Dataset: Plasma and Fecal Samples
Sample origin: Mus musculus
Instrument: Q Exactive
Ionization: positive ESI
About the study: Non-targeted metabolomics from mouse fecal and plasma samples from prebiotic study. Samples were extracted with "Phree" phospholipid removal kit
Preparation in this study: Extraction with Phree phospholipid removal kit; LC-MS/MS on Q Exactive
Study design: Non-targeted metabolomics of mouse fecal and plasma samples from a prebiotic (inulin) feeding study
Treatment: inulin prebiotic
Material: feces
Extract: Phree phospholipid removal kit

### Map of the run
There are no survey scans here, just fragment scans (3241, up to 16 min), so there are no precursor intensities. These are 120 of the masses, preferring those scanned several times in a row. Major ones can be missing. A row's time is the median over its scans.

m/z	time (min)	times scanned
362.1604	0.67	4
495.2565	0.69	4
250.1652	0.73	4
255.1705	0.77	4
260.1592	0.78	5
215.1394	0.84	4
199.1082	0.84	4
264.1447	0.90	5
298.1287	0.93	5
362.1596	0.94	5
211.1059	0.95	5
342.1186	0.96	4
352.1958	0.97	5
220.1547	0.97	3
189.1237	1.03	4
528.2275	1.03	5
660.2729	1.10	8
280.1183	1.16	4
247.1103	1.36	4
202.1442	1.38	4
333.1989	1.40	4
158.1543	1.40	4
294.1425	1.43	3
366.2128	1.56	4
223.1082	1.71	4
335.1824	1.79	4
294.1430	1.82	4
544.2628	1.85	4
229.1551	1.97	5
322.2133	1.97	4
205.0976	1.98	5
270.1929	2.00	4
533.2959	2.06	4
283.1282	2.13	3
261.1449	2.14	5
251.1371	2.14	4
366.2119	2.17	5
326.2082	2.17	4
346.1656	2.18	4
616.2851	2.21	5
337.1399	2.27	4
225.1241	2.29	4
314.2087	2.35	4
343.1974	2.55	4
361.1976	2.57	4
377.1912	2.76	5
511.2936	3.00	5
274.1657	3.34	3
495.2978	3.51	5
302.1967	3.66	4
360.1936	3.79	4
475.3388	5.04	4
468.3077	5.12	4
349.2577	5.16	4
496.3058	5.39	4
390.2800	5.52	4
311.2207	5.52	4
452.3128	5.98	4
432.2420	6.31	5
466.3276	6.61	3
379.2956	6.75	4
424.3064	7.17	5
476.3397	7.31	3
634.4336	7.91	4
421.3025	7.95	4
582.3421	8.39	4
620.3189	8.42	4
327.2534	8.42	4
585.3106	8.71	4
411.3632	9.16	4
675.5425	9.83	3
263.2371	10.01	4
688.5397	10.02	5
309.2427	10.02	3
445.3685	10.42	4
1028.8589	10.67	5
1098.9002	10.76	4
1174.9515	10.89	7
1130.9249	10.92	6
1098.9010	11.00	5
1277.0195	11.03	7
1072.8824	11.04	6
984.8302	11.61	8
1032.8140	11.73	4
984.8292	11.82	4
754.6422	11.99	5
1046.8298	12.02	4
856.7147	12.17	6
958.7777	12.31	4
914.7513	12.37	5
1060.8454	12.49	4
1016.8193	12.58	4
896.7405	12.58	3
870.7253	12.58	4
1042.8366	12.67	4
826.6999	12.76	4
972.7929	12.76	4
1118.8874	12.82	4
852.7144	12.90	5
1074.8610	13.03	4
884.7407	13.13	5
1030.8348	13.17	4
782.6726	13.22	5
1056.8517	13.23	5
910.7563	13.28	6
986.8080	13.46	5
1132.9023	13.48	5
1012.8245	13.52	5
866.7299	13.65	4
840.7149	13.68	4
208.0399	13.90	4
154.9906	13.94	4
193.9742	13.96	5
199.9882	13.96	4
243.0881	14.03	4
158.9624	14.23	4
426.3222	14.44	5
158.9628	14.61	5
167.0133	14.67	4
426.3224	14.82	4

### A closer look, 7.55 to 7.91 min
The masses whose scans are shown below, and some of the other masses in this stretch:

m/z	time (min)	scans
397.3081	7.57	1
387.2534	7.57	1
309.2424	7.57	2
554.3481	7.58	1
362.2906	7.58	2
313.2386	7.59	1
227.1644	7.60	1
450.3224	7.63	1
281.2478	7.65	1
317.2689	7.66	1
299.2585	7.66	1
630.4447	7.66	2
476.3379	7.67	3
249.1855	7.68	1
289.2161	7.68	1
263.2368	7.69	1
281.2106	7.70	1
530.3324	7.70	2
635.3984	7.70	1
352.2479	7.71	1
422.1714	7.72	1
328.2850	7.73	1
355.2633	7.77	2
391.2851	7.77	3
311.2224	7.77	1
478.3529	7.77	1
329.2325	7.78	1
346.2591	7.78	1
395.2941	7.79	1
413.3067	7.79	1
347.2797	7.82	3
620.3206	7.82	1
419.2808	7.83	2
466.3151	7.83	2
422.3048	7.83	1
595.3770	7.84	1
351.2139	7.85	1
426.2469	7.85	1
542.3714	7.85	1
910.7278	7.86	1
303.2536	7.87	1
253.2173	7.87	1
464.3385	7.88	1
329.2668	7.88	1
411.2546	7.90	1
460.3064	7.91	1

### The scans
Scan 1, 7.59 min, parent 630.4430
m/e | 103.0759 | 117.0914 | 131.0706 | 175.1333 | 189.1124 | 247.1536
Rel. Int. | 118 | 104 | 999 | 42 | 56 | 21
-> Likely formula C30H60O12 ([M+NH4]+, ion C30H64NO12+).
Chance of each structure for C30H60O12 [M+NH4]+: CC(O)COC(C)COC(C)COC(C)COC(C)COC(C)COC(C)COC(C)COC(C)COC(C)C(=O)O (in silico) 0.09; CC(O)COC(C)COC(C)COC(C)COC(C)COC(C)COC(C)COC(C)COC(C)COCCC(=O)O 0.06; something else 0.85
Assigned peaks: 189.1124: C9H17O4+; 175.1333: C9H19O3+; 131.0706: C6H11O3+; 117.0914: C6H13O2+; 103.0759: C5H11O2+

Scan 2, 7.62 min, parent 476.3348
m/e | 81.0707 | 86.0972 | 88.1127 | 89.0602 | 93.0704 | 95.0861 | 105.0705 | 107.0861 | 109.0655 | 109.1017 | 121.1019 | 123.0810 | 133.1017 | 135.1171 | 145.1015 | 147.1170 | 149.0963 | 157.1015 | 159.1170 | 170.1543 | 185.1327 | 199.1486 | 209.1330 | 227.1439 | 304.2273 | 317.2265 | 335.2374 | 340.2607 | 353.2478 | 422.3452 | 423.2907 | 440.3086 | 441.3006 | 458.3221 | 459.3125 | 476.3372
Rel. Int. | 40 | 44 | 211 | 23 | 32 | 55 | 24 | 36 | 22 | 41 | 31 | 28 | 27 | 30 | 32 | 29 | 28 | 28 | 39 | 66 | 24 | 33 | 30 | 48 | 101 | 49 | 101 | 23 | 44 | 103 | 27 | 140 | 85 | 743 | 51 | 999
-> Ion formula C28H46NO5+; adduct and structure open. This scan alone may not settle the call.

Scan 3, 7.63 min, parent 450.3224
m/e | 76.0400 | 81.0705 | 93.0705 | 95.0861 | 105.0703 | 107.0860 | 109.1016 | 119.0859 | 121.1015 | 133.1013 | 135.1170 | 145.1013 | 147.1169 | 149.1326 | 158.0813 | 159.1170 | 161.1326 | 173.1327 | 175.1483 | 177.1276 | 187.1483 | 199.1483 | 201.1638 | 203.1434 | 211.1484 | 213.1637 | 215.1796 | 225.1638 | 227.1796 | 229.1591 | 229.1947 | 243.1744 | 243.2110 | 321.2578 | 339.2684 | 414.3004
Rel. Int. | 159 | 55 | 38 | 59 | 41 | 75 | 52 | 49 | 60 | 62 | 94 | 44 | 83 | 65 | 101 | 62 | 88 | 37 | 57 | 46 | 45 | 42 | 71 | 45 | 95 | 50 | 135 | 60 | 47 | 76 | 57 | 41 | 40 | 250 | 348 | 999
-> [M+H]+ of C26H43NO5: Glycoursodeoxycholic acid, CC(CCC(=O)NCC(=O)O)C1CCC2C3C(O)CC4CC(O)CCC4(C)C3CCC12C, or an isomer much like it. Class: Steroids and steroid derivatives.
Assigned peaks: 414.3004: C26H40NO3+ loss of 2 H2O; 339.2684: C24H35O+; 321.2578: C24H33+; 243.2110: C18H27+; 243.1744: C17H23O+; 229.1947: C17H25+; 229.1591: C16H21O+; 227.1796: C17H23+; 225.1638: C17H21+; 215.1796: C16H23+; 213.1637: C16H21+; 211.1484: C16H19+; 203.1434: C14H19O+; 201.1638: C15H21+; 199.1483: C15H19+; 187.1483: C14H19+; 177.1276: C12H17O+; 175.1483: C13H19+; 161.1326: C12H17+; 159.1170: C12H15+; 158.0813: C7H12NO3+; 149.1326: C11H17+; 147.1169: C11H15+; 145.1013: C11H13+; 135.1170: C10H15+; 133.1013: C10H13+; 121.1015: C9H13+; 119.0859: C9H11+; 109.1016: C8H13+; 107.0860: C8H11+; 105.0703: C8H9+; 95.0861: C7H11+; 81.0705: C6H9+; 76.0400: C2H6NO2+

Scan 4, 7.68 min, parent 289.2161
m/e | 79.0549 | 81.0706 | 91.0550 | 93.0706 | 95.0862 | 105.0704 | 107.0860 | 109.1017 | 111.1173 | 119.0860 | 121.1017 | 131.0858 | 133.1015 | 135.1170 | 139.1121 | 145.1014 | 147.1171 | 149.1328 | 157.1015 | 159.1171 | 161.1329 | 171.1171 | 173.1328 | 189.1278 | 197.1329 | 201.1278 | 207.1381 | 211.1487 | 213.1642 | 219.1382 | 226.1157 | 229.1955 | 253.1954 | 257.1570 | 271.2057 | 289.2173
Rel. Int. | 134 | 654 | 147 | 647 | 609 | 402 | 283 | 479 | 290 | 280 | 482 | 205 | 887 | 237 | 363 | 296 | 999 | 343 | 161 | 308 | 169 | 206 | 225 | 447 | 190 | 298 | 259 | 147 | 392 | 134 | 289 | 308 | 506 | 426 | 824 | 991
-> Ion formula C19H29O2+; adduct and structure open.
Assigned peaks: 289.2173: C19H29O2+ precursor; 271.2057: C19H27O+ loss of H2O; 253.1954: C19H25+ loss of 2 H2O; 229.1955: C17H25+ loss of C2H4O2; 219.1382: C14H19O2+ loss of C5H10; 213.1642: C16H21+ loss of C3H8O2; 211.1487: C16H19+; 207.1381: C13H19O2+ loss of C6H10; 201.1278: C14H17O+ loss of C5H12O; 189.1278: C13H17O+ loss of C6H12O; 173.1328: C13H17+ loss of C6H12O2; 171.1171: C13H15+ loss of C6H14O2; 161.1329: C12H17+ loss of C7H12O2; 159.1171: C12H15+ loss of C7H14O2; 157.1015: C12H13+ loss of C7H16O2; 149.1328: C11H17+ loss of C8H12O2; 147.1171: C11H15+ loss of C8H14O2; 145.1014: C11H13+ loss of C8H16O2; 139.1121: C9H15O+ loss of C10H14O; 135.1170: C10H15+ loss of C9H14O2; 133.1015: C10H13+ loss of C9H16O2; 131.0858: C10H11+ loss of C9H18O2; 121.1017: C9H13+ loss of C10H16O2; 119.0860: C9H11+ loss of C10H18O2; 111.1173: C8H15+ loss of C11H14O2; 109.1017: C8H13+ loss of C11H16O2; 107.0860: C8H11+ loss of C11H18O2; 105.0704: C8H9+ loss of C11H20O2; 95.0862: C7H11+ loss of C12H18O2; 93.0706: C7H9+ loss of C12H20O2; 91.0550: C7H7+ loss of C12H22O2; 81.0706: C6H9+; 79.0549: C6H7+

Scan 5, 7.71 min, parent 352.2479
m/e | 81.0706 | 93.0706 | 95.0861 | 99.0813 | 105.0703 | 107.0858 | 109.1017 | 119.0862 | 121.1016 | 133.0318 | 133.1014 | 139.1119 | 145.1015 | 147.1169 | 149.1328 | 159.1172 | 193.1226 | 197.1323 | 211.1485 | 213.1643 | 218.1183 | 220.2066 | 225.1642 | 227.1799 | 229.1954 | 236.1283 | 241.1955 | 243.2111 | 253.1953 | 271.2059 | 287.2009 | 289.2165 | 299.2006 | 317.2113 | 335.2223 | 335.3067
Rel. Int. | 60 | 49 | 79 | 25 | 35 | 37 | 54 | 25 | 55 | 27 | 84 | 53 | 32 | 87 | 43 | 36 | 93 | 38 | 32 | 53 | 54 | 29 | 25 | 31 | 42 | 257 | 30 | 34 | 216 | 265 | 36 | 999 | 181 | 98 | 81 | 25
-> Ion formula C20H34NO4+; adduct and structure open.
Assigned peaks: 335.2223: C20H31O4+ loss of NH3; 317.2113: C20H29O3+ loss of H2O + NH3; 299.2006: C20H27O2+ loss of 2 H2O + NH3; 289.2165: C19H29O2+ loss of CH5NO2; 271.2059: C19H27O+; 253.1953: C19H25+; 236.1283: C13H18NO3+ loss of C7H16O; 229.1954: C17H25+ loss of C3H9NO4; 193.1226: C12H17O2+ loss of C8H17NO2; 149.1328: C11H17+; 147.1169: C11H15+; 139.1119: C9H15O+; 133.1014: C10H13+; 121.1016: C9H13+; 109.1017: C8H13+; 95.0861: C7H11+; 93.0706: C7H9+; 81.0706: C6H9+

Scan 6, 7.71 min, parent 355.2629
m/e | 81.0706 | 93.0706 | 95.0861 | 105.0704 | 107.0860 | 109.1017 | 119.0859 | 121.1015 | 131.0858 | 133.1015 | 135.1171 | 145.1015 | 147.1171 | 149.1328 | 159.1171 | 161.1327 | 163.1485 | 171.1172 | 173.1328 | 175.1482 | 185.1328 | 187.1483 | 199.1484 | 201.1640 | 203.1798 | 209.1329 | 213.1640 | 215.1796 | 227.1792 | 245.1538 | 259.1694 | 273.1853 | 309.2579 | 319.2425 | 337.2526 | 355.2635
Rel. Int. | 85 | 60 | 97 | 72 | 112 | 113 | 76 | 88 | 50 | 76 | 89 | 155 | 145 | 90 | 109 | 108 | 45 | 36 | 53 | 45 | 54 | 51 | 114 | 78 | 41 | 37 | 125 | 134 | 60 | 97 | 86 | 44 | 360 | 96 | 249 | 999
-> Ion formula C24H35O2+; adduct and structure open. Class: Steroids and steroid derivatives. May be an in-source fragment.
Assigned peaks: 355.2635: C24H35O2+ precursor; 337.2526: C24H33O+ loss of H2O; 319.2425: C24H31+ loss of 2 H2O; 309.2579: C23H33+ loss of CH2O2; 273.1853: C18H25O2+ loss of C6H10; 259.1694: C17H23O2+ loss of C7H12; 245.1538: C16H21O2+ loss of C8H14; 227.1792: C17H23+ loss of C7H12O2; 215.1796: C16H23+ loss of C8H12O2; 213.1640: C16H21+ loss of C8H14O2; 209.1329: C16H17+ loss of C8H18O2; 203.1798: C15H23+ loss of C9H12O2; 201.1640: C15H21+ loss of C9H14O2; 199.1484: C15H19+ loss of C9H16O2; 187.1483: C14H19+ loss of C10H16O2; 185.1328: C14H17+ loss of C10H18O2; 175.1482: C13H19+ loss of C11H16O2; 173.1328: C13H17+ loss of C11H18O2; 171.1172: C13H15+ loss of C11H20O2; 163.1485: C12H19+ loss of C12H16O2; 161.1327: C12H17+ loss of C12H18O2; 159.1171: C12H15+ loss of C12H20O2; 149.1328: C11H17+; 147.1171: C11H15+; 145.1015: C11H13+; 135.1171: C10H15+; 133.1015: C10H13+; 131.0858: C10H11+; 121.1015: C9H13+; 119.0859: C9H11+; 109.1017: C8H13+; 107.0860: C8H11+; 105.0704: C8H9+; 95.0861: C7H11+; 93.0706: C7H9+; 81.0706: C6H9+

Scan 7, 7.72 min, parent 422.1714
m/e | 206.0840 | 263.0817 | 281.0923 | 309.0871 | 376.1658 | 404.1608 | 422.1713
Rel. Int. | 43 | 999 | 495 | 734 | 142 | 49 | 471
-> Likely formula C23H23N3O5 ([M+H]+, ion C23H24N3O5+).
Chance of each structure for C23H23N3O5 [M+H]+: CC(C)CC(NC(=O)c1cc2c([nH]c3ccccc32)c(-c2ccc(CO)o2)n1)C(=O)O (in silico) 0.11; CCC(C)C(NC(=O)c1cc2c([nH]c3ccccc32)c(-c2ccc(CO)o2)n1)C(=O)O (in silico) 0.08; something else 0.81
Assigned peaks: 422.1713: C23H24N3O5+ precursor; 404.1608: C23H22N3O4+ loss of H2O; 376.1658: C22H22N3O3+ loss of CH2O2; 309.0871: C17H13N2O4+ loss of C6H11NO; 281.0923: C16H13N2O3+ loss of C7H11NO2; 263.0817: C16H11N2O2+ loss of C7H13NO3

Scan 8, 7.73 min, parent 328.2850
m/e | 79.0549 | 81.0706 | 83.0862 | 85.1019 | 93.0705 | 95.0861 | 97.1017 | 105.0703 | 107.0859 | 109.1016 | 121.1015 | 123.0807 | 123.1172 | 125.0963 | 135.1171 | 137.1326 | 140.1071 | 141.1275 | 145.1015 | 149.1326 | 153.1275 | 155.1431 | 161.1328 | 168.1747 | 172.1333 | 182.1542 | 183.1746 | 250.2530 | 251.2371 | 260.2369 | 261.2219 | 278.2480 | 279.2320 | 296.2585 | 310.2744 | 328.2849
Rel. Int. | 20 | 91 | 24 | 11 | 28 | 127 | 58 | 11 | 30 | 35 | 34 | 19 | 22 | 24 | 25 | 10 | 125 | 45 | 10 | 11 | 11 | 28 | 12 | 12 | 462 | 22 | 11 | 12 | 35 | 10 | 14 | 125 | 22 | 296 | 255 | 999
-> Likely formula C19H37NO3 ([M+H]+, ion C19H38NO3+).
Assigned peaks: 328.2849: C19H38NO3+ precursor; 310.2744: C19H36NO2+ loss of H2O; 296.2585: C18H34NO2+ loss of CH4O; 279.2320: C18H31O2+; 278.2480: C18H32NO+; 251.2371: C17H31O+ loss of C2H7NO2; 182.1542: C11H20NO+ loss of C8H18O2; 172.1333: C9H18NO2+ loss of C10H20O; 155.1431: C10H19O+ loss of C9H19NO2; 141.1275: C9H17O+ loss of C10H21NO2; 140.1071: C8H14NO+ loss of C11H24O2; 135.1171: C10H15+; 125.0963: C8H13O+; 123.1172: C9H15+; 123.0807: C8H11O+; 121.1015: C9H13+; 109.1016: C8H13+; 107.0859: C8H11+; 97.1017: C7H13+; 95.0861: C7H11+; 93.0705: C7H9+; 83.0862: C6H11+; 81.0706: C6H9+; 79.0549: C6H7+

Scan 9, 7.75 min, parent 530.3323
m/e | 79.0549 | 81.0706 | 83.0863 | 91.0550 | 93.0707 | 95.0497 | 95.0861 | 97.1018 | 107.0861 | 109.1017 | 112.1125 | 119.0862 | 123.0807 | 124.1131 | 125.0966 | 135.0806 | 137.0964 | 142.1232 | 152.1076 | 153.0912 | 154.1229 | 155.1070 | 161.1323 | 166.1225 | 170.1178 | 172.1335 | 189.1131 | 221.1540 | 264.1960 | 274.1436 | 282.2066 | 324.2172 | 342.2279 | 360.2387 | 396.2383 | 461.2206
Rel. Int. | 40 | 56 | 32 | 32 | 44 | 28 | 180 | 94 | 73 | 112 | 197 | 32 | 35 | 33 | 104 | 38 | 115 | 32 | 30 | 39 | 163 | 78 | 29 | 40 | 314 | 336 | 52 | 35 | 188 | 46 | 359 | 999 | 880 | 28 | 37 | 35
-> Best ion formula, uncertain: C27H48NO9+.
Assigned peaks: 342.2279: C18H32NO5+ loss of C9H16O4; 324.2172: C18H30NO4+; 282.2066: C16H28NO3+; 274.1436: C16H20NO3+; 264.1960: C16H26NO2+; 189.1131: C9H17O4+; 172.1335: C9H18NO2+; 170.1178: C9H16NO2+; 155.1070: C9H15O2+; 154.1229: C9H16NO+; 137.0964: C9H13O+; 125.0966: C8H13O+; 112.1125: C7H14N+; 109.1017: C8H13+; 107.0861: C8H11+; 97.1018: C7H13+; 95.0861: C7H11+; 93.0707: C7H9+; 81.0706: C6H9+; 79.0549: C6H7+

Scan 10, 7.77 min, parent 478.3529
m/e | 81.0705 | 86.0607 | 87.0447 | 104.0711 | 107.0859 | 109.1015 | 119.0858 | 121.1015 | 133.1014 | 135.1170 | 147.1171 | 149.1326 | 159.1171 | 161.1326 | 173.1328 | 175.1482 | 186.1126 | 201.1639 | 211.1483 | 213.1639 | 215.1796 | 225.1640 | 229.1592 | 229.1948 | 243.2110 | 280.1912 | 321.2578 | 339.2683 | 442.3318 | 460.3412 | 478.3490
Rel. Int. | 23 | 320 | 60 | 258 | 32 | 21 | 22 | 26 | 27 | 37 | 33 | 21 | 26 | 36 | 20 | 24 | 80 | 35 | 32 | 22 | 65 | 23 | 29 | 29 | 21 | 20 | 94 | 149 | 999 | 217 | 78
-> Likely formula C28H47NO5 ([M+H]+, ion C28H48NO5+). Class: Steroids and steroid derivatives.
Chance of each structure for C28H47NO5 [M+H]+: CC(CCC(=O)NCCCC(=O)O)C1CCC2C3CCC4CC(O)CCC4(C)C3CC(O)C12C (in silico) 0.12; something else 0.88
Assigned peaks: 478.3490: C28H48NO5+ precursor; 460.3412: C28H46NO4+ loss of H2O; 442.3318: C28H44NO3+ loss of 2 H2O; 215.1796: C16H23+; 186.1126: C9H16NO3+; 104.0711: C4H10NO2+; 87.0447: C4H7O2+; 86.0607: C4H8NO+

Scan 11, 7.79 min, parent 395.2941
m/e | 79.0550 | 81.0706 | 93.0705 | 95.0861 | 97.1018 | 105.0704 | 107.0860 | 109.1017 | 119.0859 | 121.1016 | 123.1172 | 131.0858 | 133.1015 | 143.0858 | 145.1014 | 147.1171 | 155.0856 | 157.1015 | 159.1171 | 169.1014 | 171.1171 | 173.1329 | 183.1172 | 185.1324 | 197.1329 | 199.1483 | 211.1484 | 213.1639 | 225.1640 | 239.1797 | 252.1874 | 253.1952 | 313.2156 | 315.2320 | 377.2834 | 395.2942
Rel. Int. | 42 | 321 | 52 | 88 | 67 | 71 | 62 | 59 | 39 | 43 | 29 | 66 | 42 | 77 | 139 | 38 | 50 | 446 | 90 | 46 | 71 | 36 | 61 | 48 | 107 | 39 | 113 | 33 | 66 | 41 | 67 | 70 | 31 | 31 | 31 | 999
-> Ion formula C27H39O2+; adduct and structure open. Class: Steroids and steroid derivatives.
Assigned peaks: 395.2942: C27H39O2+ precursor; 377.2834: C27H37O+ loss of H2O; 315.2320: C21H31O2+ loss of C6H8; 313.2156: C21H29O2+ loss of C6H10; 253.1952: C19H25+ loss of C8H14O2; 252.1874: C19H24+•; 239.1797: C18H23+ loss of C9H16O2; 225.1640: C17H21+ loss of C10H18O2; 213.1639: C16H21+ loss of C11H18O2; 211.1484: C16H19+ loss of C11H20O2; 199.1483: C15H19+ loss of C12H20O2; 197.1329: C15H17+ loss of C12H22O2; 185.1324: C14H17+; 183.1172: C14H15+; 173.1329: C13H17+; 171.1171: C13H15+; 169.1014: C13H13+; 159.1171: C12H15+; 157.1015: C12H13+; 155.0856: C12H11+; 147.1171: C11H15+; 145.1014: C11H13+; 143.0858: C11H11+; 133.1015: C10H13+; 131.0858: C10H11+; 123.1172: C9H15+; 121.1016: C9H13+; 119.0859: C9H11+; 109.1017: C8H13+; 107.0860: C8H11+; 105.0704: C8H9+; 97.1018: C7H13+; 95.0861: C7H11+; 93.0705: C7H9+; 81.0706: C6H9+; 79.0550: C6H7+

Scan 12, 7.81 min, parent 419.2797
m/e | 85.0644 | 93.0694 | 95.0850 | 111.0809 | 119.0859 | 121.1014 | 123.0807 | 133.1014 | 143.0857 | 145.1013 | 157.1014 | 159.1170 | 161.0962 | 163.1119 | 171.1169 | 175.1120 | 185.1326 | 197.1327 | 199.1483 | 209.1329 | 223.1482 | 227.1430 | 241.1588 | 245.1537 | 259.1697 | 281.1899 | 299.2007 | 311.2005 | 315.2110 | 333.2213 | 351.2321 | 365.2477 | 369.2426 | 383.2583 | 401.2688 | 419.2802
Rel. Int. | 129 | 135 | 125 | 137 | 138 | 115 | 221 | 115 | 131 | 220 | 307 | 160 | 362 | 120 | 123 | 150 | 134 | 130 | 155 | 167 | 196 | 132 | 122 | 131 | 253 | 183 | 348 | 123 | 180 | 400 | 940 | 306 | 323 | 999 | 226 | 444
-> Likely formula C25H38O5 ([M+H]+, ion C25H39O5+). Class: Steroids and steroid derivatives.
Assigned peaks: 419.2802: C25H39O5+ precursor; 401.2688: C25H37O4+ loss of H2O; 383.2583: C25H35O3+ loss of 2 H2O; 369.2426: C24H33O3+; 365.2477: C25H33O2+ loss of 3 H2O; 351.2321: C24H31O2+; 333.2213: C24H29O+; 315.2110: C24H27+; 299.2007: C20H27O2+ loss of C5H12O3; 259.1697: C17H23O2+ loss of C8H16O3; 245.1537: C16H21O2+ loss of C9H18O3; 241.1588: C17H21O+ loss of C8H18O4; 227.1430: C16H19O+ loss of C9H20O4; 223.1482: C17H19+; 209.1329: C16H17+; 199.1483: C15H19+; 197.1327: C15H17+; 185.1326: C14H17+; 175.1120: C12H15O+; 171.1169: C13H15+; 163.1119: C11H15O+; 161.0962: C11H13O+; 159.1170: C12H15+; 157.1014: C12H13+; 145.1013: C11H13+; 143.0857: C11H11+; 133.1014: C10H13+; 123.0807: C8H11O+; 121.1014: C9H13+; 119.0859: C9H11+; 111.0809: C7H11O+; 95.0850: C7H11+; 93.0694: C7H9+; 85.0644: C5H9O+

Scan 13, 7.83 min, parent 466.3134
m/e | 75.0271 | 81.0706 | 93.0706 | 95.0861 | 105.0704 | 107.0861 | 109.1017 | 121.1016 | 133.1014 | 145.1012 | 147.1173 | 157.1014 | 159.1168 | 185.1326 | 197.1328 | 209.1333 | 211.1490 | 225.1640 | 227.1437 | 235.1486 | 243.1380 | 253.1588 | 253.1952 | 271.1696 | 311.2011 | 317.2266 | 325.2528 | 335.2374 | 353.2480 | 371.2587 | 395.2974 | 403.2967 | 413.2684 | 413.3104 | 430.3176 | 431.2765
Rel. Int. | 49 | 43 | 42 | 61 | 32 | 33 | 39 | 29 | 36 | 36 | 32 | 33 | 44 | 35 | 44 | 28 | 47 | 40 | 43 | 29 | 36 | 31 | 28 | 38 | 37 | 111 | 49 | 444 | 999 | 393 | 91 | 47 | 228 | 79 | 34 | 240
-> Likely formula C26H40O6 ([M+NH4]+, ion C26H44NO6+). Class: Steroids and steroid derivatives.
Chance of each structure for C26H40O6 [M+NH4]+: CC(=O)OC1CC2CC(O)CCC2(C)C2CC(=O)C3(C)C(C(C)CCC(=O)O)CCC3C12 0.09; CC(CCC(=O)OCCO)C1CCC2C3C(=O)CC4CC(O)CCC4(C)C3CC(=O)C12C 0.06; something else 0.85
Assigned peaks: 413.2684: C26H37O4+ loss of 2 H2O + NH3; 371.2587: C24H35O3+; 353.2480: C24H33O2+; 335.2374: C24H31O+; 325.2528: C23H33O+; 317.2266: C24H29+; 227.1437: C16H19O+; 225.1640: C17H21+; 211.1490: C16H19+; 197.1328: C15H17+; 159.1168: C12H15+; 95.0861: C7H11+; 93.0706: C7H9+; 81.0706: C6H9+

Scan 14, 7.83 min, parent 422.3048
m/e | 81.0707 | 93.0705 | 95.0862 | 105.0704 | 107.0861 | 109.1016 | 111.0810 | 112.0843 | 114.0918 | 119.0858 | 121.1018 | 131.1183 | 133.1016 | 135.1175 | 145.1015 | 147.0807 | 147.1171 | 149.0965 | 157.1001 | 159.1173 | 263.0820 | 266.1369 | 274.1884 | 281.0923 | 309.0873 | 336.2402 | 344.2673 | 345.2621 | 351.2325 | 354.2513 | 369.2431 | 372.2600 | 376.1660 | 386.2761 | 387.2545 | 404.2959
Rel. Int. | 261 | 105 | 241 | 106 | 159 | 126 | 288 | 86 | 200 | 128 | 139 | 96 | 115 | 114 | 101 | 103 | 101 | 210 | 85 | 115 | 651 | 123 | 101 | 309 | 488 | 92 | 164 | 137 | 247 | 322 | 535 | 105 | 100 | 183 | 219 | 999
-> Precursor loses H2O to 404.2959. Low-mass fragments fit 159.1173 C12H15+, 149.0965 C10H13O+, 147.1171 C11H15+, 145.1015 C11H13+, 135.1175 C10H15+, 133.1016 C10H13+, 131.1183 C6H15N2O+, 121.1018 C9H13+, 119.0858 C9H11+, 114.0918 C6H12NO+, 111.0810 C7H11O+, 109.1016 C8H13+, 107.0861 C8H11+, 105.0704 C8H9+, 95.0862 C7H11+, 93.0705 C7H9+, 81.0707 C6H9+.

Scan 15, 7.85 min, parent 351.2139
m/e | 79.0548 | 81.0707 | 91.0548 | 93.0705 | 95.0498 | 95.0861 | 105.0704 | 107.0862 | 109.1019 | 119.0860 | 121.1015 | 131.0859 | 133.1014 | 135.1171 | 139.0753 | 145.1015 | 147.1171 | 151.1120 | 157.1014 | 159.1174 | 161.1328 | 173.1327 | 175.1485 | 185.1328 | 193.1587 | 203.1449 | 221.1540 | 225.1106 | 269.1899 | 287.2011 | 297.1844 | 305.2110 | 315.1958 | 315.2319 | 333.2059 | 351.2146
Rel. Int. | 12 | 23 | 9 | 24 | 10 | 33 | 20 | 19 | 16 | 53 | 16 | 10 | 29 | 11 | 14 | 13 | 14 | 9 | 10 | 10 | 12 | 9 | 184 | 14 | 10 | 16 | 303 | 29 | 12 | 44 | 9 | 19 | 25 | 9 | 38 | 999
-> Low-mass fragments fit 133.1014 C10H13+, 121.1015 C9H13+, 119.0860 C9H11+, 109.1019 C8H13+, 107.0862 C8H11+, 105.0704 C8H9+, 95.0861 C7H11+, 93.0705 C7H9+, 81.0707 C6H9+. Formula candidates: C15H31N2O7+ 0.20; C18H32NaO5+ 0.11.

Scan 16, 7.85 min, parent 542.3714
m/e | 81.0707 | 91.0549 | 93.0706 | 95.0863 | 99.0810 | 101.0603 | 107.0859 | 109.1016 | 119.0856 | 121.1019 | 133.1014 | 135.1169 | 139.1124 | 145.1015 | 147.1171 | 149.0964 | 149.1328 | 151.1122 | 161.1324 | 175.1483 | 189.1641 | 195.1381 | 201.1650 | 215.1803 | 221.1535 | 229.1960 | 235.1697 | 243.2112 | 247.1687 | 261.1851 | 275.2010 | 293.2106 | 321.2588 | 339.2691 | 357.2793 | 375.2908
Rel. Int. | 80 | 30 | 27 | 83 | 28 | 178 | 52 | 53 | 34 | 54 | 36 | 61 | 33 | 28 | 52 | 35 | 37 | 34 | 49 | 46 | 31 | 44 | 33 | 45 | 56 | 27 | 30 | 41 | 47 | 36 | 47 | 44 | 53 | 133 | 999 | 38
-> Likely formula C29H48O8 ([M+NH4]+, ion C29H52NO8+). Much of the strong signal is not assigned to this ion.

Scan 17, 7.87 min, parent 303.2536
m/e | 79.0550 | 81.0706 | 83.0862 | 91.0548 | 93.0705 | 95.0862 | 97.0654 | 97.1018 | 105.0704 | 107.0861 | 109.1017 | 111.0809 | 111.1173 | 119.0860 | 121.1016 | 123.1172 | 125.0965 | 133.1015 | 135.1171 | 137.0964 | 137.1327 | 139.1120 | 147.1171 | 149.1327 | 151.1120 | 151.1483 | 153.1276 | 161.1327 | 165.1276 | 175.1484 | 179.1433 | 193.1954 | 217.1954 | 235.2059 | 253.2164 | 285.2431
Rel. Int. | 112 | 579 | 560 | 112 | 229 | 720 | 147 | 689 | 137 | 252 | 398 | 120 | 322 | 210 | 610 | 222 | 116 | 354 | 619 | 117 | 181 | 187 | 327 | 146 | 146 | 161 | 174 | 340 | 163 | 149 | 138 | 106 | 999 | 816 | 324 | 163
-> Likely formula C17H34O4 ([M+H]+, ion C17H35O4+). Class: Fatty Acyls.
Chance of each structure for C17H34O4 [M+H]+: methyl 10,16-dihydroxyhexadecanoate, COC(=O)CCCCCCCCC(O)CCCCCCO 0.28; methyl 9,16-dihydroxyhexadecanoate, COC(=O)CCCCCCCC(O)CCCCCCCO 0.14; methyl 7,16-dihydroxyhexadecanoate, COC(=O)CCCCCC(O)CCCCCCCCCO 0.04; methyl 8,16-dihydroxyhexadecanoate, COC(=O)CCCCCCC(O)CCCCCCCCO 0.03; something else 0.51
Assigned peaks: 285.2431: C17H33O3+ loss of H2O; 253.2164: C16H29O2+; 235.2059: C16H27O+; 217.1954: C16H25+; 193.1954: C14H25+; 165.1276: C11H17O+; 161.1327: C12H17+; 153.1276: C10H17O+; 151.1483: C11H19+; 151.1120: C10H15O+; 149.1327: C11H17+; 147.1171: C11H15+; 139.1120: C9H15O+; 137.1327: C10H17+; 137.0964: C9H13O+; 135.1171: C10H15+; 133.1015: C10H13+; 125.0965: C8H13O+; 123.1172: C9H15+; 121.1016: C9H13+; 119.0860: C9H11+; 111.1173: C8H15+ loss of C9H20O4; 111.0809: C7H11O+; 109.1017: C8H13+; 107.0861: C8H11+; 105.0704: C8H9+; 97.1018: C7H13+; 97.0654: C6H9O+; 95.0862: C7H11+; 93.0705: C7H9+; 91.0548: C7H7+; 83.0862: C6H11+; 81.0706: C6H9+; 79.0550: C6H7+

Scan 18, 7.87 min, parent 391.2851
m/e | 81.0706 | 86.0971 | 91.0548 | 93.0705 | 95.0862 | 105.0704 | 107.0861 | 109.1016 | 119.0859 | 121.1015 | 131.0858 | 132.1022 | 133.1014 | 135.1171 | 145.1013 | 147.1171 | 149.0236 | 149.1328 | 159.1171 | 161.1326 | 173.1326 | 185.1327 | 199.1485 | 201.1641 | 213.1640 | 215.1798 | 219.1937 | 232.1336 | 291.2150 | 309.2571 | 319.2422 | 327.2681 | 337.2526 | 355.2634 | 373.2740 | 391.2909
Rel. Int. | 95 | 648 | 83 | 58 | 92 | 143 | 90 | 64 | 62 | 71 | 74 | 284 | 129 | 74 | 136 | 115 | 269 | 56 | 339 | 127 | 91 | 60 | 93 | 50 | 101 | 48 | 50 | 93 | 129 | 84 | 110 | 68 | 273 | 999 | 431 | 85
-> Precursor loses H2O to 373.2740, 2 H2O to 355.2634, 3 H2O to 337.2526. Low-mass fragments fit 173.1326 C13H17+, 161.1326 C12H17+, 159.1171 C12H15+, 149.1328 C11H17+, 147.1171 C11H15+, 145.1013 C11H13+, 135.1171 C10H15+, 133.1014 C10H13+, 132.1022 C6H14NO2+, 131.0858 C10H11+, 121.1015 C9H13+, 119.0859 C9H11+, 109.1016 C8H13+, 107.0861 C8H11+, 105.0704 C8H9+, 95.0862 C7H11+, 93.0705 C7H9+, 91.0548 C7H7+, 86.0971 C5H12N+, 81.0706 C6H9+. Often a marker: 86.0971 (leucine or isoleucine immonium); isomers are possible.

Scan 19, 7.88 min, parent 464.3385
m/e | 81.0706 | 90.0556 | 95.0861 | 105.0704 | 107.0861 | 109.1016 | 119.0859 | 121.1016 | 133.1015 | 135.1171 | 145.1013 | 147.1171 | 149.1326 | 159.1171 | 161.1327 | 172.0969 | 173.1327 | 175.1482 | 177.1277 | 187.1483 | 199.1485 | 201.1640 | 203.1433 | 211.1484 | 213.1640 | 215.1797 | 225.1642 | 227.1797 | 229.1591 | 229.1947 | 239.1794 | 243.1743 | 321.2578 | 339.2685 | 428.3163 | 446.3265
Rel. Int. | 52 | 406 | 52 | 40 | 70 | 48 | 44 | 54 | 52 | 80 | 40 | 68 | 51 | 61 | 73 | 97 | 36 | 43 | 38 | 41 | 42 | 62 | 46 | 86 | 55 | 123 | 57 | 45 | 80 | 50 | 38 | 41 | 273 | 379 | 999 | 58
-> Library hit: Ala-DCA; C27H45NO5; [M+H]+; CC(NC(=O)CCC(C)C1CCC2C3CCC4CC(O)CCC4(C)C3CC(O)C12C)C(=O)O. The spectrum does not separate it from Ala-HDCA (CC(NC(=O)CCC(C)C1CCC2C3CC(O)C4CC(O)CCC4(C)C3CCC12C)C(=O)O).
Assigned peaks: 446.3265: C27H44NO4+ loss of H2O; 428.3163: C27H42NO3+ loss of 2 H2O; 339.2685: C24H35O+; 321.2578: C24H33+; 243.1743: C17H23O+; 239.1794: C18H23+; 229.1947: C17H25+; 229.1591: C16H21O+; 227.1797: C17H23+; 225.1642: C17H21+; 215.1797: C16H23+; 213.1640: C16H21+; 211.1484: C16H19+; 203.1433: C14H19O+; 201.1640: C15H21+; 199.1485: C15H19+; 187.1483: C14H19+; 177.1277: C12H17O+; 175.1482: C13H19+; 173.1327: C13H17+; 172.0969: C8H14NO3+; 161.1327: C12H17+; 159.1171: C12H15+; 149.1326: C11H17+; 147.1171: C11H15+; 145.1013: C11H13+; 135.1171: C10H15+; 133.1015: C10H13+; 121.1016: C9H13+; 119.0859: C9H11+; 109.1016: C8H13+; 107.0861: C8H11+; 105.0704: C8H9+; 95.0861: C7H11+; 90.0556: C3H8NO2+; 81.0706: C6H9+

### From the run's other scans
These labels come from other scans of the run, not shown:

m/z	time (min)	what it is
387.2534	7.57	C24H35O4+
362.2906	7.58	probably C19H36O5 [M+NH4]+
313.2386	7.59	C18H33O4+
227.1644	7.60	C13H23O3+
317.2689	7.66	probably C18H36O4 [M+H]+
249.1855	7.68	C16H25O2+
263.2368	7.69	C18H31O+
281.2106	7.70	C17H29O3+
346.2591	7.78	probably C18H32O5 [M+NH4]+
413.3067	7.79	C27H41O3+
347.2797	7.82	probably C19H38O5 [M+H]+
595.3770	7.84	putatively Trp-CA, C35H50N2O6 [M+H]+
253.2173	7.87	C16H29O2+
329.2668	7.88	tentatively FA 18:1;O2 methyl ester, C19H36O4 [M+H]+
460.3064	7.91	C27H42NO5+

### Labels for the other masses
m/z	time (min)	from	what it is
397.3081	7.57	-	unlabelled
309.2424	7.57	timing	probably [M+H-2H2O]+ of the molecule that gives 362.2906 (C19H36O5)
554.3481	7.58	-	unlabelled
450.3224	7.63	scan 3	Glycoursodeoxycholic acid or an isomer, C26H43NO5 [M+H]+
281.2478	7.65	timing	probably [M+H-2H2O]+ of the molecule that gives 317.2689 (C18H36O4)
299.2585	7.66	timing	probably [M+H-H2O]+ of the molecule that gives 317.2689 (C18H36O4)
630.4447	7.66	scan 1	probably C30H60O12 [M+NH4]+
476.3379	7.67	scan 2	probably C28H46NO5+
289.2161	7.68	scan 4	C19H29O2+
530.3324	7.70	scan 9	tentatively C27H48NO9+
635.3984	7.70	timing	probably [M+Na]+ of the molecule that gives 630.4447 (C30H60O12)
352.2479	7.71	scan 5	C20H34NO4+
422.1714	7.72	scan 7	probably C23H23N3O5 [M+H]+
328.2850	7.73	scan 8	probably C19H37NO3 [M+H]+
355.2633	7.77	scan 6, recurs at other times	C24H35O2+ (perhaps background, or a peak's tail)
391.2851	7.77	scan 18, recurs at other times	unlabelled (perhaps background, or a peak's tail)
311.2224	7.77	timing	probably [M+H-H2O]+ of the molecule that gives 346.2591 (C18H32O5)
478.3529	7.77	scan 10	probably C28H47NO5 [M+H]+
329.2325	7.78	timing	probably [M+H]+ of the molecule that gives 346.2591 (C18H32O5)
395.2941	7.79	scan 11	C27H39O2+
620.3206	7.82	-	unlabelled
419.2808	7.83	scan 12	probably C25H38O5 [M+H]+
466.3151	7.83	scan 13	probably C26H40O6 [M+NH4]+
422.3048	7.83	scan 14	unlabelled
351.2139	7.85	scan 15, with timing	probably [M+Na]+ of the molecule that gives 346.2591 (C18H32O5)
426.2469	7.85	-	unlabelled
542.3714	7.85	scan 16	probably C29H48O8 [M+NH4]+ (the spectrum may be mixed)
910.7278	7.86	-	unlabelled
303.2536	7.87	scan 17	probably C17H34O4 [M+H]+
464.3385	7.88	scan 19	putatively Ala-DCA or an isomer, C27H45NO5 [M+H]+
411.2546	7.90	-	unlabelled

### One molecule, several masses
- At 7.58 min, 2 masses probably come from one molecule, C19H36O5: 362.2906 [M+NH4]+ and 309.2424 [M+H-2H2O]+.
- At 7.66 min, 3 masses probably come from one molecule, C18H36O4: 317.2689 [M+H]+, 299.2585 [M+H-H2O]+ and 281.2478 [M+H-2H2O]+.
- At 7.66 min, 2 masses probably come from one molecule, C30H60O12: 630.4447 [M+NH4]+ and 635.3984 [M+Na]+.
- At 7.78 min, 4 masses probably come from one molecule, C18H32O5: 346.2591 [M+NH4]+, 329.2325 [M+H]+, 351.2139 [M+Na]+ and 311.2224 [M+H-H2O]+.